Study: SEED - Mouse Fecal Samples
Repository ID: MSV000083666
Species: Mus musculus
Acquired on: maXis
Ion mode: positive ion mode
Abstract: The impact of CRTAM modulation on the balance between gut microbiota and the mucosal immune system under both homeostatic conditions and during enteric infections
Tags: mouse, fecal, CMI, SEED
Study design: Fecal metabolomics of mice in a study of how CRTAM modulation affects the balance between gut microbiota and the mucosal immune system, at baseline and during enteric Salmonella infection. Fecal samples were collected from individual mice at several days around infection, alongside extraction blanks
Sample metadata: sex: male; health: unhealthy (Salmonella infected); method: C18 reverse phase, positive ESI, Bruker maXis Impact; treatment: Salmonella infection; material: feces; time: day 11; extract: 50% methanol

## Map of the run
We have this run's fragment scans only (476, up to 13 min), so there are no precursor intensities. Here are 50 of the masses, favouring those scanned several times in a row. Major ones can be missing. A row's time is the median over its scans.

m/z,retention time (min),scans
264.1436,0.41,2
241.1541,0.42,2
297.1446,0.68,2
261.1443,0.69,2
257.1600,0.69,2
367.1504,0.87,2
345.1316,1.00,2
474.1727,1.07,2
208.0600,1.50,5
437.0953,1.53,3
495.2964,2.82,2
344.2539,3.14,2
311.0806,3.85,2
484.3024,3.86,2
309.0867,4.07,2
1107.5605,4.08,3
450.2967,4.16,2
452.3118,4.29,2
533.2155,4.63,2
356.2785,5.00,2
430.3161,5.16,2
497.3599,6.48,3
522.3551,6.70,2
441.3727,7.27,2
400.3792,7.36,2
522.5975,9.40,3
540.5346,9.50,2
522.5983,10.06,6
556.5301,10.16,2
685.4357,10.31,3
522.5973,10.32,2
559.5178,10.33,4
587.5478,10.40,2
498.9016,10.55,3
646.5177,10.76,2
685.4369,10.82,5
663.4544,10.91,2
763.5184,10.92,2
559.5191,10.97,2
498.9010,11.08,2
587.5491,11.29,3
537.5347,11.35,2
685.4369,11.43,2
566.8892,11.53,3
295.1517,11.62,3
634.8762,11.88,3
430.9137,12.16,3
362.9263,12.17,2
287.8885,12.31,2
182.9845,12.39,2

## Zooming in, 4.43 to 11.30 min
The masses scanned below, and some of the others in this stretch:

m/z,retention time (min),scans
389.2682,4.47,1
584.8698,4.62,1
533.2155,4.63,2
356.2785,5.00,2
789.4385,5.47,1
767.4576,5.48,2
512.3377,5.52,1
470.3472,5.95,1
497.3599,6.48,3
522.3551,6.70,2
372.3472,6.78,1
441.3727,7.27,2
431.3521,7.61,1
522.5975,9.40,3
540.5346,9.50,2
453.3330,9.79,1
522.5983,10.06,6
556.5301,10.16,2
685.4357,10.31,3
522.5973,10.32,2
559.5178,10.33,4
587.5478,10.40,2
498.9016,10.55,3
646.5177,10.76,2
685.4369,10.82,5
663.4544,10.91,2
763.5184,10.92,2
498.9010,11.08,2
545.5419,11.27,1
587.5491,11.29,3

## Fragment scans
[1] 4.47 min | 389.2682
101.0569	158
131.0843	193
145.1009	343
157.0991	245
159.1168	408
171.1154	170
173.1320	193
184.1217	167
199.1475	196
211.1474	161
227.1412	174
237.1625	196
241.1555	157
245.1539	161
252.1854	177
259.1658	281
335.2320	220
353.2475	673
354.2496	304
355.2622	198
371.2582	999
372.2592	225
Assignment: The ion is C24H37O4+. A better scan would help confirm this.

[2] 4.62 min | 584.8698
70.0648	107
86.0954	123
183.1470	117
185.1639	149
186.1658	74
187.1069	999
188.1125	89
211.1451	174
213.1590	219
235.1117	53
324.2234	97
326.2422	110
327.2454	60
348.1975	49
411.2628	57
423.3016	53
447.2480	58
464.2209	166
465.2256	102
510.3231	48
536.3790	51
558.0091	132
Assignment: Small ions: 86.0954 C5H12N+, 70.0648 C4H8N+.

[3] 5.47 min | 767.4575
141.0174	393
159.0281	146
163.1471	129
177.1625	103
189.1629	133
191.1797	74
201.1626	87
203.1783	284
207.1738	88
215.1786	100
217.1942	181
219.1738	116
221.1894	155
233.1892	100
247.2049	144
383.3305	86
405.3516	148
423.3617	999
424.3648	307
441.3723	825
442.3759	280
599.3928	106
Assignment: Peaks explained: 441.3723 C30H49O2+, 423.3617 C30H47O+, 203.1783 C15H23+, 141.0174 C6H5O4+. Likely Soyasaponin IV, CC1(C)CC(O)C2(C)CCC3(C)C(=CCC4C5(C)CCC(OC6OC(C(=O)O)C(O)C(O)C6OC6OCC(O)C(O)C6O)C(C)(CO)C5CCC43C)C2C1 or a close isomer (C41H66O13, [M+H]+).
Chance of each structure for C41H66O13 [M+H]+: Soyasaponin IV, CC1(C)CC(O)C2(C)CCC3(C)C(=CCC4C5(C)CCC(OC6OC(C(=O)O)C(O)C(O)C6OC6OCC(O)C(O)C6O)C(C)(CO)C5CCC43C)C2C1 0.31; CC1(C)CC(O)C2(C)CCC3(C)C(=CCC4C5(C)CCC(OC6OC(C(=O)O)C(O)C(O)C6OC6OC(CO)C(O)C6O)C(C)(CO)C5CCC43C)C2C1 0.05; something else 0.64

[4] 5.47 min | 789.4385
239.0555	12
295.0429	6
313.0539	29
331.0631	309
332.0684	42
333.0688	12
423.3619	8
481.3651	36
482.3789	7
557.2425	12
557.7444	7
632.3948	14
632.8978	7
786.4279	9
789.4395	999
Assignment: Appears at about the same time as scan 3, and together they fit one molecule, C41H66O13, as [M+H]+ there and [M+Na]+ here. Likely Soyasaponin IV, CC1(C)CC(O)C2(C)CCC3(C)C(=CCC4C5(C)CCC(OC6OC(C(=O)O)C(O)C(O)C6OC6OCC(O)C(O)C6O)C(C)(CO)C5CCC43C)C2C1 or a close isomer (C41H66O13, [M+Na]+).
Chance of each structure for C41H66O13 [M+Na]+: Soyasaponin IV, CC1(C)CC(O)C2(C)CCC3(C)C(=CCC4C5(C)CCC(OC6OC(C(=O)O)C(O)C(O)C6OC6OCC(O)C(O)C6O)C(C)(CO)C5CCC43C)C2C1 0.23; something else 0.77

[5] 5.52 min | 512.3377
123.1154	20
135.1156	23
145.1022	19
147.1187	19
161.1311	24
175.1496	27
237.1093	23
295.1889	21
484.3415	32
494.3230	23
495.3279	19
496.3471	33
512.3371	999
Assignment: Tentative composition C31H46NO5+. A better scan would help confirm this.

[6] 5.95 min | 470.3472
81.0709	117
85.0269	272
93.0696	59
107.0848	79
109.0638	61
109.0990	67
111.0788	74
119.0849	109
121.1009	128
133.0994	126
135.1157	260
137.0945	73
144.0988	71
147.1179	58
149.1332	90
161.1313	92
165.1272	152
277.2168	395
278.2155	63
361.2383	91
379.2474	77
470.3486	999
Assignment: Small ions: 165.1272 C11H17O+, 161.1313 C12H17+, 135.1157 C10H15+, 121.1009 C9H13+, 119.0849 C9H11+.

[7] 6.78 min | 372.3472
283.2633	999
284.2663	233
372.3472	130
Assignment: Likely 2-hexadecanoyloxyethyl-(2-hydroxyethyl)-dimethylazanium, CCCCCCCCCCCCCCCC(=O)OCC[N+](C)(C)CCO or a close isomer (C22H46NO3, [M]+).

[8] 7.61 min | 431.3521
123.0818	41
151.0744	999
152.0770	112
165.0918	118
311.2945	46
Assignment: C28H47O3+; most likely C28H46O3 as [M+H]+. No structure assigned.
Chance of each structure for C28H46O3 [M+H]+: Cc1c(O)cc2c(c1C)OC(C)(CCCC(C)CCCC(C)CCCC(C)C=O)CC2 (in silico) 0.08; Cc1c(O)cc2c(c1C)OC(C)(CCCC(C)CCCC(C)CCCC(C)C)CC2=O 0.04; Cc1c(O)cc2c(c1C)OC(C)(CCCC(C)CCCC(C)CCC1OC1(C)C)CC2 (in silico) 0.03; something else 0.85

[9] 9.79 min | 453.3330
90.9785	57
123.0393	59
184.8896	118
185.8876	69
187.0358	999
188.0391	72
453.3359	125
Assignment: Tentative composition C28H46NaO3+.
Chance of each structure for C28H46O3 [M+Na]+: Cc1c(O)cc2c(c1C=O)OC(C)(CCCC(C)CCCC(C)CCCC(C)C)CC2 0.11; Cc1cc(O)c(C=O)c2c1OC(C)(CCCC(C)CCCC(C)CCCC(C)C)CC2 0.10; CC(=O)c1c(O)ccc2c1OC(C)(CCCC(C)CCCC(C)CCCC(C)C)CC2 0.06; CC(=O)c1cc2c(cc1O)OC(C)(CCCC(C)CCCC(C)CCCC(C)C)CC2 0.04; something else 0.69

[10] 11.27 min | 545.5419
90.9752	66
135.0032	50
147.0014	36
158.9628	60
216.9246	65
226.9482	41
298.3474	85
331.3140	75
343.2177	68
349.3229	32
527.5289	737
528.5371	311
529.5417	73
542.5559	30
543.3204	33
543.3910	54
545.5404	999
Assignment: Likely inorganic or metal-containing ion.

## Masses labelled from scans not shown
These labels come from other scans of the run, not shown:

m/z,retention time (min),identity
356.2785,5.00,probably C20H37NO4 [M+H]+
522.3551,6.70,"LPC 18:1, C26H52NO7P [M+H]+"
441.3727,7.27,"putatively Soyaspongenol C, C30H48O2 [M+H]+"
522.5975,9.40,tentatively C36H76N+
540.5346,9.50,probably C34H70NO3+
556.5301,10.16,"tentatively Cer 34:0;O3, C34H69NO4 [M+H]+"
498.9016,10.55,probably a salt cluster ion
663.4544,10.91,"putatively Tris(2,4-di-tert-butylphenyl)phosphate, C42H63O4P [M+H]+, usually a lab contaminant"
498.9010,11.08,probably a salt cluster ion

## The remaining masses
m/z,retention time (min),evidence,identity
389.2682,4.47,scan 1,probably C24H37O4+
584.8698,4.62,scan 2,no label
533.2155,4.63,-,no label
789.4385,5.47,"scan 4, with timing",probably [M+Na]+ of the molecule that gives 767.4576 (likely Soyasaponin IV or an isomer)
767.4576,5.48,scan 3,"likely Soyasaponin IV or an isomer, C41H66O13 [M+H]+"
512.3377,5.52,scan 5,tentatively C31H46NO5+
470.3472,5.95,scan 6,no label
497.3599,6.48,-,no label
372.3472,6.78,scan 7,"likely 2-hexadecanoyloxyethyl-(2-hydroxyethyl)-dimethylazanium or an isomer, C22H46NO3 [M]+"
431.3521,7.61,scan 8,probably C28H46O3 [M+H]+
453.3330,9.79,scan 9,tentatively C28H46NaO3+
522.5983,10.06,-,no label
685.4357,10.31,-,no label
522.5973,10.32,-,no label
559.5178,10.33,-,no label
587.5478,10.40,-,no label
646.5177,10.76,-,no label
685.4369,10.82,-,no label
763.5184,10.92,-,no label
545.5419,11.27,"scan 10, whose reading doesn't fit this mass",no label
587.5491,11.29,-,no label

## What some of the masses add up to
- At 5.48 min, 2 masses probably come from one molecule, likely Soyasaponin IV or an isomer (C41H66O13): 767.4576 [M+H]+ and 789.4385 [M+Na]+.